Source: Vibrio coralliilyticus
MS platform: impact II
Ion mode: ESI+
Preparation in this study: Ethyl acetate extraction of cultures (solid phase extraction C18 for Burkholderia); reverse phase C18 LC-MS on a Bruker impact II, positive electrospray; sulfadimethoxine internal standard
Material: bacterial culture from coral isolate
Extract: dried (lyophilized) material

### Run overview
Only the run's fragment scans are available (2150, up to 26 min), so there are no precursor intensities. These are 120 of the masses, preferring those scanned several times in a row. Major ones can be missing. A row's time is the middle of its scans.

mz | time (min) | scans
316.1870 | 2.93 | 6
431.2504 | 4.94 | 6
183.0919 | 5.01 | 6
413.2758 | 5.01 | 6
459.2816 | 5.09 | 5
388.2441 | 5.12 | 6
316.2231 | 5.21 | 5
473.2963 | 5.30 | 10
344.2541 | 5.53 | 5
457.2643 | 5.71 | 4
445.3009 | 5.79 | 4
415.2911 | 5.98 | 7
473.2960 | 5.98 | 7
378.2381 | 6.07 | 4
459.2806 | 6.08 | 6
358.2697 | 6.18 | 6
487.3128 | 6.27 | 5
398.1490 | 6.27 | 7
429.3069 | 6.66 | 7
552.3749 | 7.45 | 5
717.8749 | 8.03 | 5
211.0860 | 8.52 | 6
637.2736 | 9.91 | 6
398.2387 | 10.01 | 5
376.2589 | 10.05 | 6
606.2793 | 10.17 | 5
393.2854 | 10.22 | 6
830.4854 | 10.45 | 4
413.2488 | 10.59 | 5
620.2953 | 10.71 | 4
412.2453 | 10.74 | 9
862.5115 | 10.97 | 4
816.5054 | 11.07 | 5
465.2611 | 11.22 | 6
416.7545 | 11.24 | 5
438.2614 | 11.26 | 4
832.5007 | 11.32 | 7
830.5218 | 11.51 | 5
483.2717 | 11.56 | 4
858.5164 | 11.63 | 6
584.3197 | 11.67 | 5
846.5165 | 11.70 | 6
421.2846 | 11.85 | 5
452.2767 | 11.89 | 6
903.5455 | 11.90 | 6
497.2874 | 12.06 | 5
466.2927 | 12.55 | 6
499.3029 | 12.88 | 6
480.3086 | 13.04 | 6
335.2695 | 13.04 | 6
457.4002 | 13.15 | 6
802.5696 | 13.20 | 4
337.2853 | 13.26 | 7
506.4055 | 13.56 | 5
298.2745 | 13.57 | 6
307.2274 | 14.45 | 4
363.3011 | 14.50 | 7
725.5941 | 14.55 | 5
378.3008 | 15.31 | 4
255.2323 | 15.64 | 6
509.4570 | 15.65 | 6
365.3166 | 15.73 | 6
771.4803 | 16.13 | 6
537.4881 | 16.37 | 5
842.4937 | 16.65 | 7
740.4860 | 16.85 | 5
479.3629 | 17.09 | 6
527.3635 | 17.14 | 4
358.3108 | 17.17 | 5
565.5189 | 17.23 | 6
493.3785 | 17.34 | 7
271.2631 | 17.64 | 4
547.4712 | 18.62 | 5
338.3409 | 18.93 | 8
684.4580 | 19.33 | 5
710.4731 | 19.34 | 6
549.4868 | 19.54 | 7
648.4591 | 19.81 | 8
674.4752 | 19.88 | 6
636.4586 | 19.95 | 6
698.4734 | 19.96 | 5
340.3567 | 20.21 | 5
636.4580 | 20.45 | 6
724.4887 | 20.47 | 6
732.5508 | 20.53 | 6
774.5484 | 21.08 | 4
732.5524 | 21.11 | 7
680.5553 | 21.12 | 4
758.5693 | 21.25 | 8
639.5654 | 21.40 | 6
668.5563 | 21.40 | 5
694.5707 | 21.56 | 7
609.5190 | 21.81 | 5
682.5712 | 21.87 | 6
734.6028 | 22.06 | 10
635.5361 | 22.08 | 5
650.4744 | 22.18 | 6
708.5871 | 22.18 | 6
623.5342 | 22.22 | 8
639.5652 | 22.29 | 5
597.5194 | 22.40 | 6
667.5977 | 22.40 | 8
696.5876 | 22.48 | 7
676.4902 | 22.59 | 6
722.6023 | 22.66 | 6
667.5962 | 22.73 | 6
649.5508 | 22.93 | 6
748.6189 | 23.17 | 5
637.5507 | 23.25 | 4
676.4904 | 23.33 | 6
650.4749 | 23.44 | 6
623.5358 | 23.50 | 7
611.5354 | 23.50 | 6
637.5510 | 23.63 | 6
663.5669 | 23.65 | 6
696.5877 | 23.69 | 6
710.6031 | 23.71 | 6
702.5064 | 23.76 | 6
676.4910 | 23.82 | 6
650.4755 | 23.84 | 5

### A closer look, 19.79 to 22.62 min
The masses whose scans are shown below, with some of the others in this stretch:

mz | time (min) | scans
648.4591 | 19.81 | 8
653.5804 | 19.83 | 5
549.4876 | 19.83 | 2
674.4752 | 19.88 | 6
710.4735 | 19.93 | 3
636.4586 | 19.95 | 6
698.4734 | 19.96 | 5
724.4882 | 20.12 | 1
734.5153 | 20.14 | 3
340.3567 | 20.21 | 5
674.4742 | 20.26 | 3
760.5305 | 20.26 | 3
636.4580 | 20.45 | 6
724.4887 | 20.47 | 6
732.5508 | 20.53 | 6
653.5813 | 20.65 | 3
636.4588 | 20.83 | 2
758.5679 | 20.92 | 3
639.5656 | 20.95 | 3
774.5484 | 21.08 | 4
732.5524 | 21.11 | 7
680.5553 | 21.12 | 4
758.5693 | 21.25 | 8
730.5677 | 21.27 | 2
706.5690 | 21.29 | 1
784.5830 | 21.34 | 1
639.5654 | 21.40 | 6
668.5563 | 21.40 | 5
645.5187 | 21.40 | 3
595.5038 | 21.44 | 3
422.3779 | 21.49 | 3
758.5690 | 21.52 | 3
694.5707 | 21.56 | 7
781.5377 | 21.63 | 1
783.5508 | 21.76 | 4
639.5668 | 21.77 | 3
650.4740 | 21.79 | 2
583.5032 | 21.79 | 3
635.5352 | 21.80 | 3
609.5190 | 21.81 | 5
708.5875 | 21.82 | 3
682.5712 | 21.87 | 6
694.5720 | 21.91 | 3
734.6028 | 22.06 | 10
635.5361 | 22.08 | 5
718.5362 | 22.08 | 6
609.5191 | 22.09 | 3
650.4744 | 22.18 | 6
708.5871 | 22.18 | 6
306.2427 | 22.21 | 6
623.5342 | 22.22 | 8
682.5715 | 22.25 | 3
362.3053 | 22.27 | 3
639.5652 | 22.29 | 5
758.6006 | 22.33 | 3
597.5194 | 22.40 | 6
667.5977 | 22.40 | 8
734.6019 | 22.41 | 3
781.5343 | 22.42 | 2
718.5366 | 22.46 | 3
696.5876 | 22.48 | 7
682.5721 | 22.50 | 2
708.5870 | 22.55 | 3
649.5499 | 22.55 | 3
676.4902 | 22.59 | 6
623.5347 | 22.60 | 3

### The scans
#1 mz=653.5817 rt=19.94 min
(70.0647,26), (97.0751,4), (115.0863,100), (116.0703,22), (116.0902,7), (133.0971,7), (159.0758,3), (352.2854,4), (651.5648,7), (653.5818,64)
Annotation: C39H77N2O5+; most likely C39H76N2O5 as [M+H]+. No structure assigned. Estimated probability 0.99. Class: Carboxylic acids and derivatives.
Chance of each structure for C39H76N2O5 [M+H]+:
  CCCCCCCCCCCCCCCCC(=O)OC(CCCCCCCCCCCCCC)CC(=O)NC(CCCN)C(=O)O 0.15
  CC(C)CCCCCCCCCCCCCC(=O)OC(CCCCCCCCCCCC(C)C)CC(=O)NC(CCCN)C(=O)O (in silico) 0.06
  CCCCCCCCCCCCCCCCC(=O)OC(CCCCCCCC)CCCCCCCC(=O)NC(CCCN)C(=O)O 0.03
  other 0.76
Peak formulas, by exact mass:
  70.0647 = C4H8N+
  115.0863 = C5H11N2O+
  116.0703 = C5H10NO2+
  133.0971 = C5H13N2O2+
  352.2854 = C21H38NO3+
  653.5818 = precursor

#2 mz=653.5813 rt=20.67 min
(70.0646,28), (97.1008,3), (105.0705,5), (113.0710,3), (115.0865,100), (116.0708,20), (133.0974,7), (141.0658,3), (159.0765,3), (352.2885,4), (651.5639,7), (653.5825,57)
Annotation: C39H77N2O5+; most likely C39H76N2O5 as [M+H]+. No structure assigned. Estimated probability 0.98. Class: Carboxylic acids and derivatives.
Chance of each structure for C39H76N2O5 [M+H]+:
  CCCCCCCCCCCCCCCCC(=O)OC(CCCCCCCCCCCCCC)CC(=O)NC(CCCN)C(=O)O 0.15
  CC(C)CCCCCCCCCCCCCC(=O)OC(CCCCCCCCCCCC(C)C)CC(=O)NC(CCCN)C(=O)O (in silico) 0.06
  CCCCCCCCCCCCCCCCC(=O)OC(CCCCCCCC)CCCCCCCC(=O)NC(CCCN)C(=O)O 0.03
  other 0.76
Peak formulas, by exact mass:
  70.0646 = C4H8N+
  105.0705 = C8H9+
  115.0865 = C5H11N2O+
  116.0708 = C5H10NO2+
  133.0974 = C5H13N2O2+
  653.5825 = precursor

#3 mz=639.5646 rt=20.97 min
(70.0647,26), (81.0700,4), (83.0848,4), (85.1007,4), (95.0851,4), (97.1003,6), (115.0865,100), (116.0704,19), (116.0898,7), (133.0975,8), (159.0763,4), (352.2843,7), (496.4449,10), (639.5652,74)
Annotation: C38H75N2O5+; most likely C38H74N2O5 as [M+H]+. No structure assigned. Estimated probability 0.99. Class: Carboxylic acids and derivatives.
Chance of each structure for C38H74N2O5 [M+H]+:
  CCCCCCCCCCCCCCCCC(=O)OC(CCCCCCCCCCCCC)CC(=O)NC(CCCN)C(=O)O (in silico) 0.08
  CCCCCCCCCCCCCCCCC(=O)OC(CCCCCCCC)CCCCCCC(=O)NC(CCCN)C(=O)O 0.03
  CC(C)CCCCCCCCCCCCCC(=O)OC(CCCCCCCCCCC(C)C)CC(=O)NC(CCCN)C(=O)O (in silico) 0.03
  other 0.86
Peak formulas, by exact mass:
  70.0647 = C4H8N+
  81.0700 = C6H9+
  83.0848 = C6H11+
  95.0851 = C7H11+
  97.1003 = C7H13+
  115.0865 = C5H11N2O+
  116.0704 = C5H10NO2+
  133.0975 = C5H13N2O2+
  352.2843 = C21H38NO3+
  639.5652 = precursor

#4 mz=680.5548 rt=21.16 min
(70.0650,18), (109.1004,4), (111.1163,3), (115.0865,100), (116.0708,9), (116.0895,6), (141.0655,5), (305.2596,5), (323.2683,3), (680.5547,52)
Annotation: Small ions: 116.0708 C5H10NO2+, 115.0865 C5H11N2O+, 70.0650 C4H8N+. Formula: undetermined. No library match.

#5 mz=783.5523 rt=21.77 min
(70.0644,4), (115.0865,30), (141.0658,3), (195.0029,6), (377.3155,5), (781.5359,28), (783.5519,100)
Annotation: Small ions: 115.0865 C5H11N2O+, 70.0644 C4H8N+. Formula: undetermined. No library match.

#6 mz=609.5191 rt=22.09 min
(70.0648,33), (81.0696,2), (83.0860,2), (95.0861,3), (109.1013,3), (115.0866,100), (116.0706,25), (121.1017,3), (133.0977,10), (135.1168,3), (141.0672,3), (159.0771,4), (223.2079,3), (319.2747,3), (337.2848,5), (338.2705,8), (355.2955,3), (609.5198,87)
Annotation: C36H69N2O5+; most likely C36H68N2O5 as [M+H]+. No structure assigned. Estimated probability 0.99. Class: Carboxylic acids and derivatives.
Chance of each structure for C36H68N2O5 [M+H]+:
  CCCCCCC=CCCCCCCCC(=O)OC(CCCCCCC)CCCCCCC(=O)NC(CCCN)C(=O)O 0.15
  CCCCCC=CCCCCCCCC(=O)OC(CCCCCCCC)CCCCCCC(=O)NC(CCCN)C(=O)O 0.04
  CCCCCCC=CCCCCCCCC(=O)OC(CCCCCCCCCCCC)CC(=O)NC(CCCN)C(=O)O (in silico) 0.04
  CCCCCCC=CCCCCCCCC(=O)OC(CCCCCCCC)CCCCCC(=O)NC(CCCN)C(=O)O (in silico) 0.03
  other 0.74
Peak formulas, by exact mass:
  70.0648 = C4H8N+
  115.0866 = C5H11N2O+
  116.0706 = C5H10NO2+
  133.0977 = C5H13N2O2+
  159.0771 = C6H11N2O3+
  337.2848 = C20H37N2O2+
  338.2705 = C20H36NO3+
  609.5198 = precursor

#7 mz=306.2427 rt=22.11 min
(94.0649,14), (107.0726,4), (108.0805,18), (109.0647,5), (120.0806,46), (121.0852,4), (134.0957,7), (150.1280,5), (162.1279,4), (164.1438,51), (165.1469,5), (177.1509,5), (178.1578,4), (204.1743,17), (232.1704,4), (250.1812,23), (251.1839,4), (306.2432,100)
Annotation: The ion is C19H32NO2+. Estimated probability 0.99.
Peak formulas, by exact mass:
  94.0649 = C6H8N+
  108.0805 = C7H10N+
  109.0647 = C7H9O+
  120.0806 = C8H10N+
  134.0957 = C9H12N+
  150.1280 = C10H16N+
  162.1279 = C11H16N+
  164.1438 = C11H18N+
  178.1578 = C12H20N+
  204.1743 = C14H22N+
  232.1704 = C15H22NO+ (loss of C4H10O)
  250.1812 = C15H24NO2+ (loss of C4H8)
  306.2432 = precursor

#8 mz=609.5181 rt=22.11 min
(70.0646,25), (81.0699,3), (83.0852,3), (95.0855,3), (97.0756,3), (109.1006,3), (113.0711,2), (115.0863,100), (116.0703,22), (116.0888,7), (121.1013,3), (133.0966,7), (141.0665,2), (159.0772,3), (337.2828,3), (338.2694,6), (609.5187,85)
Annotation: C36H69N2O5+; most likely C36H68N2O5 as [M+H]+. No structure assigned. Estimated probability 1.00. Class: Carboxylic acids and derivatives.
Chance of each structure for C36H68N2O5 [M+H]+:
  CCCCCCC=CCCCCCCCC(=O)OC(CCCCCCC)CCCCCCC(=O)NC(CCCN)C(=O)O 0.15
  CCCCCC=CCCCCCCCC(=O)OC(CCCCCCCC)CCCCCCC(=O)NC(CCCN)C(=O)O 0.04
  CCCCCCC=CCCCCCCCC(=O)OC(CCCCCCCCCCCC)CC(=O)NC(CCCN)C(=O)O (in silico) 0.04
  CCCCCCC=CCCCCCCCC(=O)OC(CCCCCCCC)CCCCCC(=O)NC(CCCN)C(=O)O (in silico) 0.03
  other 0.74
Peak formulas, by exact mass:
  70.0646 = C4H8N+
  115.0863 = C5H11N2O+
  116.0703 = C5H10NO2+
  133.0966 = C5H13N2O2+
  338.2694 = C20H36NO3+
  609.5187 = precursor

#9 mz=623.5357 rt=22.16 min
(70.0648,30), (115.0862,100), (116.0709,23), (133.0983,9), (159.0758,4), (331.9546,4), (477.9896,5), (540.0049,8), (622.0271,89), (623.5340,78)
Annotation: C37H71N2O5+; most likely C37H70N2O5 as [M+H]+. No structure assigned. Estimated probability 0.96. Class: Carboxylic acids and derivatives.
Chance of each structure for C37H70N2O5 [M+H]+:
  CCCCCCC=CCCCCCCCC(=O)OC(CCCCCCCCCCCCC)CC(=O)NC(CCCN)C(=O)O (in silico) 0.12
  CCCCCCC=CCCCCCCCC(=O)OC(CCCCCCCC)CCCCCCC(=O)NC(CCCN)C(=O)O 0.10
  CCCCCCC=CCCCCCCCC(=O)OC(CCCCCCC)CCCCCCCC(=O)NC(CCCN)C(=O)O (in silico) 0.03
  other 0.75
Peak formulas, by exact mass:
  70.0648 = C4H8N+
  115.0862 = C5H11N2O+
  116.0709 = C5H10NO2+
  133.0983 = C5H13N2O2+
  623.5340 = precursor

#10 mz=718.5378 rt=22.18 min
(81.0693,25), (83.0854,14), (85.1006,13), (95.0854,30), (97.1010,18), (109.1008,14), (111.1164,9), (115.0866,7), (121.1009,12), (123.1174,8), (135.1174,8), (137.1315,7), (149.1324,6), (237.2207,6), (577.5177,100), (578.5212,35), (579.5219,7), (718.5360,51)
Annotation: Level 3: PE 34:1 | C39H76NO8P | [M+H]+.
Peak formulas, by exact mass:
  81.0693 = C6H9+
  83.0854 = C6H11+
  85.1006 = C6H13+
  95.0854 = C7H11+
  97.1010 = C7H13+
  109.1008 = C8H13+
  111.1164 = C8H15+
  121.1009 = C9H13+
  123.1174 = C9H15+
  135.1174 = C10H15+
  137.1315 = C10H17+
  149.1324 = C11H17+
  237.2207 = C16H29O+
  577.5177 = C37H69O4+
  718.5360 = precursor

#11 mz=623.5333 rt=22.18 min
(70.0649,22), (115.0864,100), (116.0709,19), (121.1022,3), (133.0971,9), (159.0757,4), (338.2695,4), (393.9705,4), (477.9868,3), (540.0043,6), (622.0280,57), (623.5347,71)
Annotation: C37H71N2O5+; most likely C37H70N2O5 as [M+H]+. No structure assigned. Estimated probability 0.96. Class: Carboxylic acids and derivatives.
Chance of each structure for C37H70N2O5 [M+H]+:
  CCCCCCC=CCCCCCCCC(=O)OC(CCCCCCCCCCCCC)CC(=O)NC(CCCN)C(=O)O (in silico) 0.12
  CCCCCCC=CCCCCCCCC(=O)OC(CCCCCCCC)CCCCCCC(=O)NC(CCCN)C(=O)O 0.10
  CCCCCCC=CCCCCCCCC(=O)OC(CCCCCCC)CCCCCCCC(=O)NC(CCCN)C(=O)O (in silico) 0.03
  other 0.75
Peak formulas, by exact mass:
  70.0649 = C4H8N+
  115.0864 = C5H11N2O+
  116.0709 = C5H10NO2+
  133.0971 = C5H13N2O2+
  159.0757 = C6H11N2O3+
  623.5347 = precursor

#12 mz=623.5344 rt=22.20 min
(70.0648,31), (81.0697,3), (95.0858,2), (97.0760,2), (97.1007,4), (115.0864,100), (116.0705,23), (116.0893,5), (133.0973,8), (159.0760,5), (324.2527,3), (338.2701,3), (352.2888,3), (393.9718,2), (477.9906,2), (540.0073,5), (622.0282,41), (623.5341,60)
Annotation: C37H71N2O5+; most likely C37H70N2O5 as [M+H]+. No structure assigned. Estimated probability 0.97. Class: Carboxylic acids and derivatives.
Chance of each structure for C37H70N2O5 [M+H]+:
  CCCCCCC=CCCCCCCCC(=O)OC(CCCCCCCCCCCCC)CC(=O)NC(CCCN)C(=O)O (in silico) 0.12
  CCCCCCC=CCCCCCCCC(=O)OC(CCCCCCCC)CCCCCCC(=O)NC(CCCN)C(=O)O 0.10
  CCCCCCC=CCCCCCCCC(=O)OC(CCCCCCC)CCCCCCCC(=O)NC(CCCN)C(=O)O (in silico) 0.03
  other 0.75
Peak formulas, by exact mass:
  70.0648 = C4H8N+
  115.0864 = C5H11N2O+
  116.0705 = C5H10NO2+
  133.0973 = C5H13N2O2+
  159.0760 = C6H11N2O3+
  623.5341 = precursor

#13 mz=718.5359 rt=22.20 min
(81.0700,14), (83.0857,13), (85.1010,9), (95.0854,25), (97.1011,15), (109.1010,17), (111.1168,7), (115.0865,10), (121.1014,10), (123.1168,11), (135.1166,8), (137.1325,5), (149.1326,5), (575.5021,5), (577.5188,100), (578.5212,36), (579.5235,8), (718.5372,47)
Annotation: Lipid: PE 34:1 (C39H76NO8P, [M+H]+).
Peak formulas, by exact mass:
  81.0700 = C6H9+
  83.0857 = C6H11+
  85.1010 = C6H13+
  95.0854 = C7H11+
  97.1011 = C7H13+
  109.1010 = C8H13+
  111.1168 = C8H15+
  121.1014 = C9H13+
  123.1168 = C9H15+
  135.1166 = C10H15+
  137.1325 = C10H17+
  149.1326 = C11H17+
  575.5021 = C37H67O4+
  577.5188 = C37H69O4+
  718.5372 = precursor

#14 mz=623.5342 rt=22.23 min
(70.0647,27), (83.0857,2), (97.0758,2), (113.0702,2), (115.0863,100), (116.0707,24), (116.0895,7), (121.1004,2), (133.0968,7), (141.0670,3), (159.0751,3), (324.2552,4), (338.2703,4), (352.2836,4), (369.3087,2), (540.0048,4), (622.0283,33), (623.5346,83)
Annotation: C37H71N2O5+; most likely C37H70N2O5 as [M+H]+. No structure assigned. Estimated probability 0.98. Class: Carboxylic acids and derivatives.
Chance of each structure for C37H70N2O5 [M+H]+:
  CCCCCCC=CCCCCCCCC(=O)OC(CCCCCCCCCCCCC)CC(=O)NC(CCCN)C(=O)O (in silico) 0.12
  CCCCCCC=CCCCCCCCC(=O)OC(CCCCCCCC)CCCCCCC(=O)NC(CCCN)C(=O)O 0.10
  CCCCCCC=CCCCCCCCC(=O)OC(CCCCCCC)CCCCCCCC(=O)NC(CCCN)C(=O)O (in silico) 0.03
  other 0.75
Peak formulas, by exact mass:
  70.0647 = C4H8N+
  115.0863 = C5H11N2O+
  116.0707 = C5H10NO2+
  133.0968 = C5H13N2O2+
  623.5346 = precursor

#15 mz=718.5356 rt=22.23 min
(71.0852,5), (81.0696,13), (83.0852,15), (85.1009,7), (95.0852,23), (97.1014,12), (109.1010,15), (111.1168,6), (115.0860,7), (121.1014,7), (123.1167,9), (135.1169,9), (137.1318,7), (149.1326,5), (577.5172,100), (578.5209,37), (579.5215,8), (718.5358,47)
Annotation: phosphatidylethanolamine; PE 34:1; C39H76NO8P; [M+H]+.
Peak formulas, by exact mass:
  71.0852 = C5H11+
  81.0696 = C6H9+
  83.0852 = C6H11+
  85.1009 = C6H13+
  95.0852 = C7H11+
  97.1014 = C7H13+
  109.1010 = C8H13+
  111.1168 = C8H15+
  121.1014 = C9H13+
  123.1167 = C9H15+
  135.1169 = C10H15+
  137.1318 = C10H17+
  149.1326 = C11H17+
  577.5172 = C37H69O4+
  718.5358 = precursor

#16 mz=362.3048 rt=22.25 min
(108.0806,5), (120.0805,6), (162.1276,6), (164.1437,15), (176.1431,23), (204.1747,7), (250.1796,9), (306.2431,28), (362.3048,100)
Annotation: The ion is C23H40NO2+. Estimated probability 0.99.
Peak formulas, by exact mass:
  108.0806 = C7H10N+
  120.0805 = C8H10N+
  162.1276 = C11H16N+
  164.1437 = C11H18N+
  176.1431 = C12H18N+
  204.1747 = C14H22N+
  250.1796 = C15H24NO2+
  306.2431 = C19H32NO2+ (loss of C4H8)
  362.3048 = precursor

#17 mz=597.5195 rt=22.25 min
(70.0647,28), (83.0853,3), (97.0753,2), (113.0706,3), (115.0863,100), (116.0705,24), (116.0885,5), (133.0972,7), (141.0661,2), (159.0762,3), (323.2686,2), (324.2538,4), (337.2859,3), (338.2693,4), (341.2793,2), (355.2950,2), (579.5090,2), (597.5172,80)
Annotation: C35H69N2O5+; most likely C35H68N2O5 as [M+H]+. No structure assigned. Estimated probability 0.99. Class: Carboxylic acids and derivatives.
Chance of each structure for C35H68N2O5 [M+H]+:
  CCCCCCCCCCCCCCCC(=O)OC(CCCCCCCCCCC)CC(=O)NC(CCCN)C(=O)O (in silico) 0.17
  CCCCCCCCCCCCCCCC(=O)OC(CCCCCC)CCCCCCC(=O)NC(CCCN)C(=O)O 0.13
  other 0.70
Peak formulas, by exact mass:
  70.0647 = C4H8N+
  115.0863 = C5H11N2O+
  116.0705 = C5H10NO2+
  133.0972 = C5H13N2O2+
  597.5172 = precursor

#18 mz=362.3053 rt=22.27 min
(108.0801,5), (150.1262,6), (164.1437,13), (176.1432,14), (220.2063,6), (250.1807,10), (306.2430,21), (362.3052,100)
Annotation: The ion is C23H40NO2+. Estimated probability 0.99.
Peak formulas, by exact mass:
  108.0801 = C7H10N+
  164.1437 = C11H18N+
  176.1432 = C12H18N+
  220.2063 = C15H26N+
  250.1807 = C15H24NO2+
  306.2430 = C19H32NO2+ (loss of C4H8)
  362.3052 = precursor

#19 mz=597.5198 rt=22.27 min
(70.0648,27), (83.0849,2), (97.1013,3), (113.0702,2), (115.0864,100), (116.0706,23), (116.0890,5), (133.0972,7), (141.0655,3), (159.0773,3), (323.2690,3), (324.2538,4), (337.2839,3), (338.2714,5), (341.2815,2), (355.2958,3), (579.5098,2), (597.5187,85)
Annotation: C35H69N2O5+; most likely C35H68N2O5 as [M+H]+. No structure assigned. Estimated probability 0.99. Class: Carboxylic acids and derivatives.
Chance of each structure for C35H68N2O5 [M+H]+:
  CCCCCCCCCCCCCCCC(=O)OC(CCCCCCCCCCC)CC(=O)NC(CCCN)C(=O)O (in silico) 0.17
  CCCCCCCCCCCCCCCC(=O)OC(CCCCCC)CCCCCCC(=O)NC(CCCN)C(=O)O 0.13
  other 0.70
Peak formulas, by exact mass:
  70.0648 = C4H8N+
  115.0864 = C5H11N2O+
  116.0706 = C5H10NO2+
  133.0972 = C5H13N2O2+
  324.2538 = C19H34NO3+
  338.2714 = C20H36NO3+
  597.5187 = precursor

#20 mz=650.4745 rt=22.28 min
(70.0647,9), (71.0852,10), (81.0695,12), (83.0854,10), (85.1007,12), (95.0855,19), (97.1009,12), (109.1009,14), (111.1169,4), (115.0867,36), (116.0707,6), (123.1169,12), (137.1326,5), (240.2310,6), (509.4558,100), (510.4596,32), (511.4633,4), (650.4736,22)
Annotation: phosphatidylethanolamine; PE 29:0; C34H68NO8P; [M+H]+. Sum composition; the individual chains are not resolved.
Peak formulas, by exact mass:
  70.0647 = C4H8N+
  71.0852 = C5H11+
  81.0695 = C6H9+
  83.0854 = C6H11+
  85.1007 = C6H13+
  95.0855 = C7H11+
  97.1009 = C7H13+
  109.1009 = C8H13+
  116.0707 = C5H10NO2+
  123.1169 = C9H15+
  137.1326 = C10H17+
  240.2310 = C15H30NO+
  509.4558 = C32H61O4+
  650.4736 = precursor

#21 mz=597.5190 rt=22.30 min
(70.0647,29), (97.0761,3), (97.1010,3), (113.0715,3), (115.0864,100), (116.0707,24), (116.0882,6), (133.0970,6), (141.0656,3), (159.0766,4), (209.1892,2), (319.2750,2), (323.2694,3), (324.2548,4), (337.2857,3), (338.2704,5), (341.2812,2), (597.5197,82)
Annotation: C35H69N2O5+; most likely C35H68N2O5 as [M+H]+. No structure assigned. Estimated probability 0.99. Class: Carboxylic acids and derivatives.
Chance of each structure for C35H68N2O5 [M+H]+:
  CCCCCCCCCCCCCCCC(=O)OC(CCCCCCCCCCC)CC(=O)NC(CCCN)C(=O)O (in silico) 0.17
  CCCCCCCCCCCCCCCC(=O)OC(CCCCCC)CCCCCCC(=O)NC(CCCN)C(=O)O 0.13
  other 0.70
Peak formulas, by exact mass:
  70.0647 = C4H8N+
  115.0864 = C5H11N2O+
  116.0707 = C5H10NO2+
  133.0970 = C5H13N2O2+
  338.2704 = C20H36NO3+
  597.5197 = precursor

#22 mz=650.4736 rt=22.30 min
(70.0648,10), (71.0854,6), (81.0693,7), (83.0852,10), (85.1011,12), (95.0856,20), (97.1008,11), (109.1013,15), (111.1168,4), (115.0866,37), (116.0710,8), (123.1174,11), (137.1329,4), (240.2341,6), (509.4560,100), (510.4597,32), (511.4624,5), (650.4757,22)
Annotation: [M+H]+ of PE 29:0, C34H68NO8P (rule-based lipid annotation). Sum composition; the individual chains are not resolved.
Peak formulas, by exact mass:
  70.0648 = C4H8N+
  71.0854 = C5H11+
  81.0693 = C6H9+
  83.0852 = C6H11+
  85.1011 = C6H13+
  95.0856 = C7H11+
  97.1008 = C7H13+
  109.1013 = C8H13+
  116.0710 = C5H10NO2+
  123.1174 = C9H15+
  240.2341 = C15H30NO+
  509.4560 = C32H61O4+
  650.4757 = precursor

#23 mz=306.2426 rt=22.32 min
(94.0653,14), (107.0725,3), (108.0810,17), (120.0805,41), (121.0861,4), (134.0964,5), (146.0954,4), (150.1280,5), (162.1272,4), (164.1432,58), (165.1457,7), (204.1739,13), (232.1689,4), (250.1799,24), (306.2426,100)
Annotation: The ion is C19H32NO2+. Estimated probability 0.99.
Peak formulas, by exact mass:
  94.0653 = C6H8N+
  108.0810 = C7H10N+
  120.0805 = C8H10N+
  134.0964 = C9H12N+
  146.0954 = C10H12N+
  150.1280 = C10H16N+
  162.1272 = C11H16N+
  164.1432 = C11H18N+
  204.1739 = C14H22N+
  232.1689 = C15H22NO+ (loss of C4H10O)
  250.1799 = C15H24NO2+ (loss of C4H8)
  306.2426 = precursor

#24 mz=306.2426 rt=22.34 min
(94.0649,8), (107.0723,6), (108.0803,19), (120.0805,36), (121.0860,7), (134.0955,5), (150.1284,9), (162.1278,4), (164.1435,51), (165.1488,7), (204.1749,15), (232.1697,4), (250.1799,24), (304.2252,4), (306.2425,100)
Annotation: The ion is C19H32NO2+. Estimated probability 0.99.
Peak formulas, by exact mass:
  94.0649 = C6H8N+
  108.0803 = C7H10N+
  120.0805 = C8H10N+
  134.0955 = C9H12N+
  150.1284 = C10H16N+
  162.1278 = C11H16N+
  164.1435 = C11H18N+
  204.1749 = C14H22N+
  232.1697 = C15H22NO+ (loss of C4H10O)
  250.1799 = C15H24NO2+ (loss of C4H8)
  306.2425 = precursor

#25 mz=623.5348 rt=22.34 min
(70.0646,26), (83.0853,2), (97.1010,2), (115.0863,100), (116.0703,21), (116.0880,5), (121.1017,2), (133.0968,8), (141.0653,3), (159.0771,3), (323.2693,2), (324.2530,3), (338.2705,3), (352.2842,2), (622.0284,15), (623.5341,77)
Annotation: C37H71N2O5+; most likely C37H70N2O5 as [M+H]+. No structure assigned. Estimated probability 0.97. Class: Carboxylic acids and derivatives.
Chance of each structure for C37H70N2O5 [M+H]+:
  CCCCCCC=CCCCCCCCC(=O)OC(CCCCCCCCCCCCC)CC(=O)NC(CCCN)C(=O)O (in silico) 0.12
  CCCCCCC=CCCCCCCCC(=O)OC(CCCCCCCC)CCCCCCC(=O)NC(CCCN)C(=O)O 0.10
  CCCCCCC=CCCCCCCCC(=O)OC(CCCCCCC)CCCCCCCC(=O)NC(CCCN)C(=O)O (in silico) 0.03
  other 0.75
Peak formulas, by exact mass:
  70.0646 = C4H8N+
  115.0863 = C5H11N2O+
  116.0703 = C5H10NO2+
  133.0968 = C5H13N2O2+
  623.5341 = precursor

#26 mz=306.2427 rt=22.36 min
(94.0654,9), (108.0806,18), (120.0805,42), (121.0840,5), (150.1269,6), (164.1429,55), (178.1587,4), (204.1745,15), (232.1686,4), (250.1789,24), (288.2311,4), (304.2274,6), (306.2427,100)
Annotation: The ion is C19H32NO2+. Estimated probability 0.99.
Peak formulas, by exact mass:
  94.0654 = C6H8N+
  108.0806 = C7H10N+
  120.0805 = C8H10N+
  150.1269 = C10H16N+
  164.1429 = C11H18N+
  178.1587 = C12H20N+
  204.1745 = C14H22N+
  232.1686 = C15H22NO+ (loss of C4H10O)
  250.1789 = C15H24NO2+ (loss of C4H8)
  288.2311 = C19H30NO+ (loss of H2O)
  306.2427 = precursor

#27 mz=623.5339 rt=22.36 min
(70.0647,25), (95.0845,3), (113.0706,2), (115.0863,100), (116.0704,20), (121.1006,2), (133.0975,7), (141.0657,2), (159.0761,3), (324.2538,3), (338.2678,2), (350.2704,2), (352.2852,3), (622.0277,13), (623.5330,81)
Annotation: C37H71N2O5+; most likely C37H70N2O5 as [M+H]+. No structure assigned. Estimated probability 0.97. Class: Carboxylic acids and derivatives.
Chance of each structure for C37H70N2O5 [M+H]+:
  CCCCCCC=CCCCCCCCC(=O)OC(CCCCCCCCCCCCC)CC(=O)NC(CCCN)C(=O)O (in silico) 0.12
  CCCCCCC=CCCCCCCCC(=O)OC(CCCCCCCC)CCCCCCC(=O)NC(CCCN)C(=O)O 0.10
  CCCCCCC=CCCCCCCCC(=O)OC(CCCCCCC)CCCCCCCC(=O)NC(CCCN)C(=O)O (in silico) 0.03
  other 0.75
Peak formulas, by exact mass:
  70.0647 = C4H8N+
  115.0863 = C5H11N2O+
  116.0704 = C5H10NO2+
  133.0975 = C5H13N2O2+
  623.5330 = precursor

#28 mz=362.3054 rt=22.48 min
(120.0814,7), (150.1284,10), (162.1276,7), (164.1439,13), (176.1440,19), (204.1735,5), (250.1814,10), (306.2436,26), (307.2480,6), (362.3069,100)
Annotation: The ion is C23H40NO2+. Estimated probability 0.95.
Peak formulas, by exact mass:
  120.0814 = C8H10N+
  150.1284 = C10H16N+
  162.1276 = C11H16N+
  164.1439 = C11H18N+
  176.1440 = C12H18N+
  204.1735 = C14H22N+
  250.1814 = C15H24NO2+
  306.2436 = C19H32NO2+ (loss of C4H8)
  362.3069 = precursor

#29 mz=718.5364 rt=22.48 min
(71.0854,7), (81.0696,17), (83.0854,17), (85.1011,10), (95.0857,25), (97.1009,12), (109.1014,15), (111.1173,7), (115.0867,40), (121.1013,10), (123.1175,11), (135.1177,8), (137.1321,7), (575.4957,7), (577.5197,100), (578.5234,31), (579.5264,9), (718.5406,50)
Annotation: PE 34:1, C39H76NO8P, [M+H]+; phosphatidylethanolamine by its class-specific fragments. Sum composition; the individual chains are not resolved.
Peak formulas, by exact mass:
  71.0854 = C5H11+
  81.0696 = C6H9+
  83.0854 = C6H11+
  85.1011 = C6H13+
  95.0857 = C7H11+
  97.1009 = C7H13+
  109.1014 = C8H13+
  111.1173 = C8H15+
  121.1013 = C9H13+
  123.1175 = C9H15+
  135.1177 = C10H15+
  137.1321 = C10H17+
  577.5197 = C37H69O4+
  718.5406 = precursor

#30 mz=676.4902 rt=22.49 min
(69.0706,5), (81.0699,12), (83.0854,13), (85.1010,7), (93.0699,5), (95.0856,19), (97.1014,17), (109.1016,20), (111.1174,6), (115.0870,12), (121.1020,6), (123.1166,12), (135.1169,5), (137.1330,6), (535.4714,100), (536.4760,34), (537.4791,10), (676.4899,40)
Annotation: [M+H]+ of PE 31:1, C36H70NO8P (rule-based lipid annotation).
Peak formulas, by exact mass:
  69.0706 = C5H9+
  81.0699 = C6H9+
  83.0854 = C6H11+
  85.1010 = C6H13+
  93.0699 = C7H9+
  95.0856 = C7H11+
  97.1014 = C7H13+
  109.1016 = C8H13+
  111.1174 = C8H15+
  121.1020 = C9H13+
  123.1166 = C9H15+
  135.1169 = C10H15+
  137.1330 = C10H17+
  535.4714 = C34H63O4+
  676.4899 = precursor

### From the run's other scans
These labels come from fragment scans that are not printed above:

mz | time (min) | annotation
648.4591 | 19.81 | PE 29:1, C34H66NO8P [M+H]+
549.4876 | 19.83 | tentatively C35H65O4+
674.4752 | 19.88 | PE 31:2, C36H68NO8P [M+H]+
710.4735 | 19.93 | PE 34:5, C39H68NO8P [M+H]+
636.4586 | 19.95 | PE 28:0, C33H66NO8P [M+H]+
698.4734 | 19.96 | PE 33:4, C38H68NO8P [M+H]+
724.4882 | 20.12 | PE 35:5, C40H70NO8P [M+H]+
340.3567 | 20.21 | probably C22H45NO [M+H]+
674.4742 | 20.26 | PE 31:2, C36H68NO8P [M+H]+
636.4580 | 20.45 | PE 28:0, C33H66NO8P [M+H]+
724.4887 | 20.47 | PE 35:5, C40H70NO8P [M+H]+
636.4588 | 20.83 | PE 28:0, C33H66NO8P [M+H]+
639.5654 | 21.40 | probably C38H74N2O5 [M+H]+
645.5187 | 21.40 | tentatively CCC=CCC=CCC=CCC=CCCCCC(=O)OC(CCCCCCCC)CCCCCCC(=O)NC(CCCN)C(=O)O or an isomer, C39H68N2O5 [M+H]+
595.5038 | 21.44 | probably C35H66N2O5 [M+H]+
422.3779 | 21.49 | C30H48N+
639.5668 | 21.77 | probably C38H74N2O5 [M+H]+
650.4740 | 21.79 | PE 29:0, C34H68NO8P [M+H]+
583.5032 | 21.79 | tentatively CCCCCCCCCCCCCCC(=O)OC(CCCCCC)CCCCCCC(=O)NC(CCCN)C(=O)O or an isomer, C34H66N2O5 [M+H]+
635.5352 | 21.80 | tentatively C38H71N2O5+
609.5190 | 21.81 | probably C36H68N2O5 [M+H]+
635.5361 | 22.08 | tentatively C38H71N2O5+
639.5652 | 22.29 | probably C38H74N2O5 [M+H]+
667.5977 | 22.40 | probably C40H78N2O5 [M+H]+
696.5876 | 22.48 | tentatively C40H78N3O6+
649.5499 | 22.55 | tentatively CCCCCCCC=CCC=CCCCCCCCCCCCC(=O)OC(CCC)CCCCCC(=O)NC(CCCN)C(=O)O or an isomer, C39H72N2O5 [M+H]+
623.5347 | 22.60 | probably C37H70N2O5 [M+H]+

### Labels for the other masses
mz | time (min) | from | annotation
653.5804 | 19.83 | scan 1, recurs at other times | probably C39H76N2O5 [M+H]+ (perhaps background, or a peak's tail)
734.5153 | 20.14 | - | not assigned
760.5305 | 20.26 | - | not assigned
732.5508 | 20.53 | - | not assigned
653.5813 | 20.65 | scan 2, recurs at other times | probably C39H76N2O5 [M+H]+ (perhaps background, or a peak's tail)
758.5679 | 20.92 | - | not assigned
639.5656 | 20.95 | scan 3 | probably C38H74N2O5 [M+H]+
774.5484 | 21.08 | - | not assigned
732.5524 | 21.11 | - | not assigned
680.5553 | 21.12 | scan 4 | not assigned
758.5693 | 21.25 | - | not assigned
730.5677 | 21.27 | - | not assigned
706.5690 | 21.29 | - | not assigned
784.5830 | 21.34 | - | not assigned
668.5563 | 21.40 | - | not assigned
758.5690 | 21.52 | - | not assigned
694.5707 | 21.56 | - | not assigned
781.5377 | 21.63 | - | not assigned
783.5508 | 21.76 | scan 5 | not assigned
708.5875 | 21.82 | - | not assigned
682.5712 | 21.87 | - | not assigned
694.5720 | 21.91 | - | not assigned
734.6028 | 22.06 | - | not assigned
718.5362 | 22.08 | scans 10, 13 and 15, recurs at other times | PE 34:1, C39H76NO8P [M+H]+ (perhaps background, or a peak's tail)
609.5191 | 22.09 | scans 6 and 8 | probably C36H68N2O5 [M+H]+
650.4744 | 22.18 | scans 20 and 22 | PE 29:0, C34H68NO8P [M+H]+
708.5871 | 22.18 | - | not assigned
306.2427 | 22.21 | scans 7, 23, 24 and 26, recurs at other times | C19H32NO2+ (perhaps background, or a peak's tail)
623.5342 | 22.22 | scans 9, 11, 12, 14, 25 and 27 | probably C37H70N2O5 [M+H]+
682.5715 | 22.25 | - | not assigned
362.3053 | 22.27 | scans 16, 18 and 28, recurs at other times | C23H40NO2+ (perhaps background, or a peak's tail)
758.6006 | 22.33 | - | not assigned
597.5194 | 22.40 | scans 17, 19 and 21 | probably C35H68N2O5 [M+H]+
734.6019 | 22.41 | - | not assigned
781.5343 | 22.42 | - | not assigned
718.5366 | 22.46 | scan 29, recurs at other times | PE 34:1, C39H76NO8P [M+H]+ (perhaps background, or a peak's tail)
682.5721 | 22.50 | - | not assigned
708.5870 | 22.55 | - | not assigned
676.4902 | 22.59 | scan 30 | PE 31:1, C36H70NO8P [M+H]+